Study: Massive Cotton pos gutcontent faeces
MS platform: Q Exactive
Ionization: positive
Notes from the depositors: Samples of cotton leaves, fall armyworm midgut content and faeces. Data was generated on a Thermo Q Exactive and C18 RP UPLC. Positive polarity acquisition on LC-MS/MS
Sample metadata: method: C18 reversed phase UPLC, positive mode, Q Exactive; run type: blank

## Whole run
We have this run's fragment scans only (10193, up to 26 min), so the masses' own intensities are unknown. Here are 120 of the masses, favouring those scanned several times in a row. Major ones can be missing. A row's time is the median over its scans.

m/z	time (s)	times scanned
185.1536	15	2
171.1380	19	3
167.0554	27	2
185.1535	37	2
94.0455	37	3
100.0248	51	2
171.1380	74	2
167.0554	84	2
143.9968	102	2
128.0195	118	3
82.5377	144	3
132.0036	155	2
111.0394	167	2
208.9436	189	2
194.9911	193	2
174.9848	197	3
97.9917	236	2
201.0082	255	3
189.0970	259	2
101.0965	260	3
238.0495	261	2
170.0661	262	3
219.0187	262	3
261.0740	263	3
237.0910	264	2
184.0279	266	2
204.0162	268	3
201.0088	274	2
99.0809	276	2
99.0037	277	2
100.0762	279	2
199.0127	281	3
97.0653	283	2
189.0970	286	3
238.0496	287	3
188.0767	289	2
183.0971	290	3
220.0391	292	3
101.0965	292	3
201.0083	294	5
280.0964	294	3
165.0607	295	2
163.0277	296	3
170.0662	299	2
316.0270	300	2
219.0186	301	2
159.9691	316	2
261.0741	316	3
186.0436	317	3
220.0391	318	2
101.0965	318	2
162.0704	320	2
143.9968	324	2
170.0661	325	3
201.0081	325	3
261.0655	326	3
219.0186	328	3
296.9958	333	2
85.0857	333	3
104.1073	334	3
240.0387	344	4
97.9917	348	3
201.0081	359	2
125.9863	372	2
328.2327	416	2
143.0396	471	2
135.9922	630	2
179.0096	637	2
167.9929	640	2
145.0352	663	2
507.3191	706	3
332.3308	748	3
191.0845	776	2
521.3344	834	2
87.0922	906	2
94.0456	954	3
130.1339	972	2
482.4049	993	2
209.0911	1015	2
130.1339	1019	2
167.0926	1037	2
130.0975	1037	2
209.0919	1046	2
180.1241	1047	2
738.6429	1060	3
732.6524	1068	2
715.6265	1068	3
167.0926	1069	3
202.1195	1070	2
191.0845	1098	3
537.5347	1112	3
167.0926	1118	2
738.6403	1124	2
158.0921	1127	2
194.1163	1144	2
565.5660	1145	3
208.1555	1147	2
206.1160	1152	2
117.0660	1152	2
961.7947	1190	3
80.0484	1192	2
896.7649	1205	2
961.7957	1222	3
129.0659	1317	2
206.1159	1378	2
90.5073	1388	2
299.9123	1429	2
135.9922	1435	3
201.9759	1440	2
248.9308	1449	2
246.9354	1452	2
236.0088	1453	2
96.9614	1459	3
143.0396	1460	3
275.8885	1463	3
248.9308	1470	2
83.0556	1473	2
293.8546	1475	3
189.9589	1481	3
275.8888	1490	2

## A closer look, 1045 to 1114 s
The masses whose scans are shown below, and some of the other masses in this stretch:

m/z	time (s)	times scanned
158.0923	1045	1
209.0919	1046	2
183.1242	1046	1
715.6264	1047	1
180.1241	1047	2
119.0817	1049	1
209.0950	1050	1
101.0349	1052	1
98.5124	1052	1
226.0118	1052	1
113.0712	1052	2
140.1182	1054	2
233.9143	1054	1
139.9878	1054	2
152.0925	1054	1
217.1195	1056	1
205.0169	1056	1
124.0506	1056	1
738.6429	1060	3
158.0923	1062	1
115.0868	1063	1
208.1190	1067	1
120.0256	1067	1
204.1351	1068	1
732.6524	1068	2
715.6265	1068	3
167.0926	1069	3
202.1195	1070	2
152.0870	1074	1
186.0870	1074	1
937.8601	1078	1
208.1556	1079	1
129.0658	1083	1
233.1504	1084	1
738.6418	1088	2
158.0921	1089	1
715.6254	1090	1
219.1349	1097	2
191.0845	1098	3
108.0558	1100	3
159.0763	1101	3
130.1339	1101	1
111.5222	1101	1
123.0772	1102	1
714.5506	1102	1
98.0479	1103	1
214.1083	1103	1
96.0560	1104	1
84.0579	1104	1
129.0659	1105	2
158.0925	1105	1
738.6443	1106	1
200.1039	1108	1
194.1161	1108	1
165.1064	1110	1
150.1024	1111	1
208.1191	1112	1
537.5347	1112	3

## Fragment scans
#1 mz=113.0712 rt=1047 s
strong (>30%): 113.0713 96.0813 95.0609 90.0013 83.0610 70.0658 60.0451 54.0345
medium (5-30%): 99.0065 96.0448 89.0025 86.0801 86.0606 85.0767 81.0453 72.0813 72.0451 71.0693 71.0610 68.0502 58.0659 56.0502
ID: Likely formula C5H8N2O ([M+H]+, ion C5H9N2O+). Confidence 0.75.
Candidates for C5H8N2O [M+H]+, with the chance of each:
- 3-(2-oxoethylamino)propanenitrile, N#CCCNCC=O, p=13%
- 2H-pyrimidin-1-ylmethanol, OCN1C=CC=NC1, p=9%
- other, p=78%
Peak formulas, by exact mass:
- 54.0345: C3H4N+ loss of C2H5NO
- 56.0502: C3H6N+ loss of C2H3NO
- 58.0659: C3H8N+ loss of C2HNO
- 60.0451: C2H6NO+ loss of C3H3N
- 68.0502: C4H6N+ loss of CH3NO
- 70.0658: C4H8N+ loss of HNCO
- 71.0610: C3H7N2+ loss of C2H2O
- 72.0451: C3H6NO+ loss of C2H3N
- 81.0453: C4H5N2+ loss of CH4O
- 83.0610: C4H7N2+ loss of CH2O
- 85.0767: C4H9N2+ loss of CO
- 86.0606: C4H8NO+ loss of HCN
- 95.0609: C5H7N2+ loss of H2O
- 96.0448: C5H6NO+ loss of NH3
- 113.0713: C5H9N2O+ (precursor)

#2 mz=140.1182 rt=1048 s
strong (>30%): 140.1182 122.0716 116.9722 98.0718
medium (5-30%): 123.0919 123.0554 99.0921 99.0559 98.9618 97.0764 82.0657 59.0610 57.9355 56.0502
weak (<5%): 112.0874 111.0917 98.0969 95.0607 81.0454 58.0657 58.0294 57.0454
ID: Composition C7H14N3+; not identified further.

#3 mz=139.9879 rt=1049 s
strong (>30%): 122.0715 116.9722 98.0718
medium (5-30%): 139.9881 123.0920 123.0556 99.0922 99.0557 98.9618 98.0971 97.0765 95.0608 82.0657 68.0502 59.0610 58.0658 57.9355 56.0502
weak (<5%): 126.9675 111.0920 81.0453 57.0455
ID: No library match. No formula scored well.

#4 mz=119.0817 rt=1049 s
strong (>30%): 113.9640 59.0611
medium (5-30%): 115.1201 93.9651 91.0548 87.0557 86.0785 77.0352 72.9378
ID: Tentative composition C4H11N2O2+. Confidence 0.83.
Peak formulas, by exact mass:
- 59.0611: C2H7N2+ loss of C2H4O2
- 87.0557: C3H7N2O+ loss of CH4O

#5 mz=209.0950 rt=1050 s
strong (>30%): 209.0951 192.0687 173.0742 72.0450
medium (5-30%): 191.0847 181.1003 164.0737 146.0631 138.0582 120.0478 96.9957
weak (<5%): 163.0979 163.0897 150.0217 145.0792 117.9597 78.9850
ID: Tentative composition C7H17N2O3S+. The call may need more than this one scan. Confidence 0.82.
Peak formulas, by exact mass:
- 72.0450: C3H6NO+
- 78.9850: CH3O2S+
- 96.9957: CH5O3S+
- 120.0478: C4H10NOS+ loss of C3H7NO2
- 138.0582: C4H12NO2S+ loss of C3H5NO
- 146.0631: C6H12NOS+ loss of CH5NO2
- 150.0217: C4H8NO3S+ loss of C3H9N
- 164.0737: C6H14NO2S+ loss of CH3NO
- 173.0742: C7H13N2OS+ loss of 2 H2O
- 181.1003: C6H17N2O2S+ loss of CO
- 191.0847: C7H15N2O2S+ loss of H2O
- 192.0687: C7H14NO3S+ loss of NH3
- 209.0951: C7H17N2O3S+ (precursor)

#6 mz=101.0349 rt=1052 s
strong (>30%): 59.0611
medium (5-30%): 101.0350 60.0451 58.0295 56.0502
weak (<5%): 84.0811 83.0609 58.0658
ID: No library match. No formula scored well. Low-mass fragments fit 58.0295 C2H4NO+.

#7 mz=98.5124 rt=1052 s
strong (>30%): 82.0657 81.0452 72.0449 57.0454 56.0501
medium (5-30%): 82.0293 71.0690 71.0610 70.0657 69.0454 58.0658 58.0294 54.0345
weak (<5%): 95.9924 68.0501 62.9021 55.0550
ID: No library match. No formula scored well.

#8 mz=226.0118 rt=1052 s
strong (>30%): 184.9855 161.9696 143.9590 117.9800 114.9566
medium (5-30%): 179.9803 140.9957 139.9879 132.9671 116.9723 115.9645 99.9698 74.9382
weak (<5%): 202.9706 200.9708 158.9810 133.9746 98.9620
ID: Reads as inorganic or metal-containing ion. Confidence 0.80.

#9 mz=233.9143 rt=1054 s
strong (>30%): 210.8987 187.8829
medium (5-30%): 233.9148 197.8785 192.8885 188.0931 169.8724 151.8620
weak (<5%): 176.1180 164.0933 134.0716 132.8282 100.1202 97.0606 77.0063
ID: Reads as inorganic or metal-containing ion. Confidence 0.80.

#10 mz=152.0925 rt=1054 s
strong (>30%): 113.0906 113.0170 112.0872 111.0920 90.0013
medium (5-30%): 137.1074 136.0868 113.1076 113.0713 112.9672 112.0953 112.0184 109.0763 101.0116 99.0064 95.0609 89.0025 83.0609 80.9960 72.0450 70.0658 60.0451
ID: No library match. No formula scored well. Low-mass fragments fit 113.1076 C6H13N2+, 109.0763 C6H9N2+, 95.0609 C5H7N2+, 83.0609 C4H7N2+, 60.0451 C2H6NO+.

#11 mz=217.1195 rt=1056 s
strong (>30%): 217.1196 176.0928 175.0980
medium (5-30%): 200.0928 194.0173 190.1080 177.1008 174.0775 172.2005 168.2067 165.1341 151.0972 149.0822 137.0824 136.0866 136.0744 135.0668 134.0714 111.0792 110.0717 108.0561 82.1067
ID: Tentative composition C10H13N6+. Confidence 0.74.
Peak formulas, by exact mass:
- 108.0561: C5H6N3+
- 110.0717: C5H8N3+
- 134.0714: C7H8N3+ loss of C3H5N3
- 135.0668: C6H7N4+ loss of C4H6N2
- 136.0744: C6H8N4+•
- 136.0866: C7H10N3+ loss of C3H3N3
- 137.0824: C6H9N4+ loss of C4H4N2
- 149.0822: C7H9N4+ loss of C3H4N2
- 174.0775: C8H8N5+ loss of C2H5N
- 175.0980: C9H11N4+ loss of CH2N2
- 176.0928: C8H10N5+ loss of C2H3N
- 177.1008: C8H11N5+•
- 217.1196: C10H13N6+ (precursor)

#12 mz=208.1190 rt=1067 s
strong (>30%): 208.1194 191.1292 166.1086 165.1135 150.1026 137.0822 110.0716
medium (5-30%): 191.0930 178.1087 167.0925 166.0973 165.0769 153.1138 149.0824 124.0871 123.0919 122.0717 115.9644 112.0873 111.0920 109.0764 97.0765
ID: Tentative composition C9H14N5O+. Confidence 0.61.
Peak formulas, by exact mass:
- 97.0765: C5H9N2+
- 109.0764: C6H9N2+ loss of C3H5N3O
- 110.0716: C5H8N3+ loss of C4H6N2O
- 111.0920: C6H11N2+ loss of C3H3N3O
- 112.0873: C5H10N3+ loss of C4H4N2O
- 122.0717: C6H8N3+ loss of C3H6N2O
- 123.0919: C7H11N2+ loss of C2H3N3O
- 124.0871: C6H10N3+ loss of C3H4N2O
- 137.0822: C6H9N4+ loss of C3H5NO
- 149.0824: C7H9N4+ loss of C2H5NO
- 150.1026: C8H12N3+ loss of CH2N2O
- 153.1138: C7H13N4+ loss of C2HNO
- 165.0769: C7H9N4O+ loss of C2H5N
- 165.1135: C8H13N4+ loss of HNCO
- 166.0973: C8H12N3O+ loss of CH2N2
- 166.1086: C7H12N5+ loss of C2H2O
- 167.0925: C7H11N4O+ loss of C2H3N
- 178.1087: C8H12N5+ loss of CH2O
- 191.0930: C9H11N4O+ loss of NH3
- 208.1194: C9H14N5O+ (precursor)

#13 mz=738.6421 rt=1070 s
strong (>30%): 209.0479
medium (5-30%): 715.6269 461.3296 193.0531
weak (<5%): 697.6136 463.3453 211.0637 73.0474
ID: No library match. Ranked ion formulas (unconfirmed): C45H88NO4S+ 0.44.

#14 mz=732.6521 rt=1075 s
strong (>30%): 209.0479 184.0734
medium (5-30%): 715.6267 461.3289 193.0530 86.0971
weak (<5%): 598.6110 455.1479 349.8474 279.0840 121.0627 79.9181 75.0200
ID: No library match. No formula scored well. Losses from the precursor: NH3 to 715.6267. Low-mass fragments fit 86.0971 C5H12N+.

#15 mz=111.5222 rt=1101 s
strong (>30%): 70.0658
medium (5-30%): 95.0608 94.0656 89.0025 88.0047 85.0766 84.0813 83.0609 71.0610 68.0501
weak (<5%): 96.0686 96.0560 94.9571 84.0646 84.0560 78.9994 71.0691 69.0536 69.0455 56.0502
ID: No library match. No formula scored well.

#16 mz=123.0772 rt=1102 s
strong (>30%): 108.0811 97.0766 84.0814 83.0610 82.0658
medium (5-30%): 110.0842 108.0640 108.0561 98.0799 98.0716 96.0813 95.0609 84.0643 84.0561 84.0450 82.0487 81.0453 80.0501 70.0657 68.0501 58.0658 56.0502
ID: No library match. No formula scored well. Low-mass fragments fit 70.0657 C4H8N+, 58.0658 C3H8N+, 56.0502 C3H6N+.

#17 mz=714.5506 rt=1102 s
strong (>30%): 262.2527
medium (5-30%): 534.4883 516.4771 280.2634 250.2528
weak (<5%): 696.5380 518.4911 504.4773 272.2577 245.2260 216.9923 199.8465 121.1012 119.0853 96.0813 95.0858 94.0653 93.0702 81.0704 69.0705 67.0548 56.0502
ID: Composition C40H76NO9+; not identified further.

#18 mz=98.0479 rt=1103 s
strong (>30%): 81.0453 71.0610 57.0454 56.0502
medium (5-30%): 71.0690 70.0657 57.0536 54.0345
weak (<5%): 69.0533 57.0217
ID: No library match. No formula scored well. Low-mass fragments fit 81.0453 C4H5N2+, 57.0454 C2H5N2+, 56.0502 C3H6N+, 54.0345 C3H4N+.

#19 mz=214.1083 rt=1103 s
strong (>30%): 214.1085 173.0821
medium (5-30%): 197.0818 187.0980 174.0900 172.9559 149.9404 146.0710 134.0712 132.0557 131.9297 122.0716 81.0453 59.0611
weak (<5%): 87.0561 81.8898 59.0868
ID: Composition C11H12N5+; not identified further. Confidence 0.99.
Peak formulas, by exact mass:
- 59.0611: C2H7N2+
- 81.0453: C4H5N2+
- 122.0716: C6H8N3+ loss of C5H4N2
- 132.0557: C7H6N3+ loss of C4H6N2
- 134.0712: C7H8N3+ loss of C4H4N2
- 146.0710: C8H8N3+ loss of C3H4N2
- 173.0821: C9H9N4+ loss of C2H3N
- 174.0900: C9H10N4+•
- 187.0980: C10H11N4+ loss of HCN
- 214.1085: C11H12N5+ (precursor)

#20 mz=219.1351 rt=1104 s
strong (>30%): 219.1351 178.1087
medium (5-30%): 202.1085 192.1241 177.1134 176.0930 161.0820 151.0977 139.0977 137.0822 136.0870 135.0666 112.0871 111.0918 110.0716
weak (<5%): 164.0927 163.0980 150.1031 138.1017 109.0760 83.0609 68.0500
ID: Tentative composition C10H15N6+. Confidence 0.74.
Peak formulas, by exact mass:
- 68.0500: C4H6N+
- 83.0609: C4H7N2+
- 109.0760: C6H9N2+
- 110.0716: C5H8N3+
- 111.0918: C6H11N2+
- 112.0871: C5H10N3+
- 135.0666: C6H7N4+ loss of C4H8N2
- 136.0870: C7H10N3+ loss of C3H5N3
- 137.0822: C6H9N4+ loss of C4H6N2
- 139.0977: C6H11N4+ loss of C4H4N2
- 150.1031: C8H12N3+ loss of C2H3N3
- 151.0977: C7H11N4+ loss of C3H4N2
- 161.0820: C8H9N4+ loss of C2H6N2
- 163.0980: C8H11N4+ loss of C2H4N2
- 164.0927: C7H10N5+ loss of C3H5N
- 176.0930: C8H10N5+ loss of C2H5N
- 178.1087: C8H12N5+ loss of C2H3N
- 192.1241: C9H14N5+ loss of HCN
- 202.1085: C10H12N5+ loss of NH3
- 219.1351: C10H15N6+ (precursor)

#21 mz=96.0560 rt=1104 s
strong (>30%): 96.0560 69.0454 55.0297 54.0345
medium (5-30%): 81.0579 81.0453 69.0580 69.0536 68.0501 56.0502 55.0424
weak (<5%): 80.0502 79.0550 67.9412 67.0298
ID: Tentative composition C4H6N3+. Confidence 0.70.
Candidates for C4H5N3 [M+H]+, with the chance of each:
- 2-aminopyrimidine, Nc1ncccn1, p=14%
- other, p=86%
Peak formulas, by exact mass:
- 54.0345: C3H4N+ loss of CH2N2
- 55.0297: C2H3N2+ loss of C2H3N
- 56.0502: C3H6N+ loss of CN2
- 67.0298: C3H3N2+ loss of CH3N
- 69.0454: C3H5N2+ loss of HCN
- 96.0560: C4H6N3+ (precursor)

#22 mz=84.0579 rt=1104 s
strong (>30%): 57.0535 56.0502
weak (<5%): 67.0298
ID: Likely formula C3H5N3 ([M+H]+, ion C3H6N3+).

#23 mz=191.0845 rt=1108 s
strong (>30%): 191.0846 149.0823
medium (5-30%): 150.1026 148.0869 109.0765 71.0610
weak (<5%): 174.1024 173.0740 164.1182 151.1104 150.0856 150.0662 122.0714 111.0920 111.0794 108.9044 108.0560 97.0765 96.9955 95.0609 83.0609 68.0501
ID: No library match. No formula scored well. Losses from the precursor: H2O to 173.0740. Low-mass fragments fit 111.0920 C6H11N2+, 97.0765 C5H9N2+, 83.0609 C4H7N2+, 71.0610 C3H7N2+, 68.0501 C4H6N+.

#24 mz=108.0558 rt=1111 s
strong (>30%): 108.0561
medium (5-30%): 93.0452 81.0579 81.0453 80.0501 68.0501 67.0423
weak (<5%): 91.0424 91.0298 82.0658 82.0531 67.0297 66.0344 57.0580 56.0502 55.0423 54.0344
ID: Likely formula C5H5N3 ([M+H]+, ion C5H6N3+).

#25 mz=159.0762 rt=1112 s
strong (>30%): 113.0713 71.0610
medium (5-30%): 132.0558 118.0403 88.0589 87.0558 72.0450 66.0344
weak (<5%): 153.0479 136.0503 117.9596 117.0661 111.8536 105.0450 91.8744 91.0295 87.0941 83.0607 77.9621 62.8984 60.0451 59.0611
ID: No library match. Ranked ion formulas (unconfirmed): C6H11N2O3+ 0.89. The first would be C6H10N2O3 as [M+H]+. Under C6H11N2O3+: fragments: 113.0713 C5H9N2O+, 91.0295 C5H3N2+, 87.0558 C3H7N2O+, 72.0450 C3H6NO+, 71.0610 C3H7N2+, 66.0344 C4H4N+. Losses from the precursor: CH2O2 to 113.0713.

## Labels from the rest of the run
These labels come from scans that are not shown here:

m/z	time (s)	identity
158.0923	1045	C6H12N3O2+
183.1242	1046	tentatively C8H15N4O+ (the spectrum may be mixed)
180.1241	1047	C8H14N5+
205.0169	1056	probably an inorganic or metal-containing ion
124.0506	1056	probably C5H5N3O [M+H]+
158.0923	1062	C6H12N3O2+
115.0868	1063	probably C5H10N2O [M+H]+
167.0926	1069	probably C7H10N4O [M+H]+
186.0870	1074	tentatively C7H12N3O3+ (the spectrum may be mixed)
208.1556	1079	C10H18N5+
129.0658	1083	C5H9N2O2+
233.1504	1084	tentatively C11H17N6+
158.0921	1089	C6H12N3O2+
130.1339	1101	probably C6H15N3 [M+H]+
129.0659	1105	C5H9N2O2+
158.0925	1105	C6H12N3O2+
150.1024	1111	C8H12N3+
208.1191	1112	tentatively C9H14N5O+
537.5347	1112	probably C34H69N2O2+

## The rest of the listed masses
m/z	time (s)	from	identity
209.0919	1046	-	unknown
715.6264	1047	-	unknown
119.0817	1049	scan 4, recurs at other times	tentatively C4H11N2O2+ (perhaps background, or a peak's tail)
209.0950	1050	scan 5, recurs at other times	tentatively C7H17N2O3S+ (perhaps background, or a peak's tail)
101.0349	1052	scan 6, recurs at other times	unknown (perhaps background, or a peak's tail)
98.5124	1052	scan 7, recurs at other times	unknown (perhaps background, or a peak's tail)
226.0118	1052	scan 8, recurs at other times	probably an inorganic or metal-containing ion (perhaps background, or a peak's tail)
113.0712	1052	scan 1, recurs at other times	probably C5H8N2O [M+H]+ (perhaps background, or a peak's tail)
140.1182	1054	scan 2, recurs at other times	probably C7H14N3+ (perhaps background, or a peak's tail)
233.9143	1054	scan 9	probably an inorganic or metal-containing ion
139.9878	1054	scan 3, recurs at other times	unknown (perhaps background, or a peak's tail)
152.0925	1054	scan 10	unknown
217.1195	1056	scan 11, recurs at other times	tentatively C10H13N6+ (perhaps background, or a peak's tail)
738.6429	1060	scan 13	unknown
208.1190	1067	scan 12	tentatively C9H14N5O+
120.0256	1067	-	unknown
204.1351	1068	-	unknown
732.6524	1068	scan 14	unknown
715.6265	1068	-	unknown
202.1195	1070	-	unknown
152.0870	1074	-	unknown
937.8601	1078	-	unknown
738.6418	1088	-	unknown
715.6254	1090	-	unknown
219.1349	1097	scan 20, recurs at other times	tentatively C10H15N6+ (perhaps background, or a peak's tail)
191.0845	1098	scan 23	unknown
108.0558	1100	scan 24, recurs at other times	probably C5H5N3 [M+H]+ (perhaps background, or a peak's tail)
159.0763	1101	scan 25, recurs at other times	unknown (perhaps background, or a peak's tail)
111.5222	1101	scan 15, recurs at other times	unknown (perhaps background, or a peak's tail)
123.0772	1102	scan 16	unknown
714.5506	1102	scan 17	probably C40H76NO9+
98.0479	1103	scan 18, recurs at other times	unknown (perhaps background, or a peak's tail)
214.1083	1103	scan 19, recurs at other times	C11H12N5+ (perhaps background, or a peak's tail)
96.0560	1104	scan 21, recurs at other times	tentatively C4H6N3+ (perhaps background, or a peak's tail)
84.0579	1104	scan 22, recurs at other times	probably C3H5N3 [M+H]+ (perhaps background, or a peak's tail)
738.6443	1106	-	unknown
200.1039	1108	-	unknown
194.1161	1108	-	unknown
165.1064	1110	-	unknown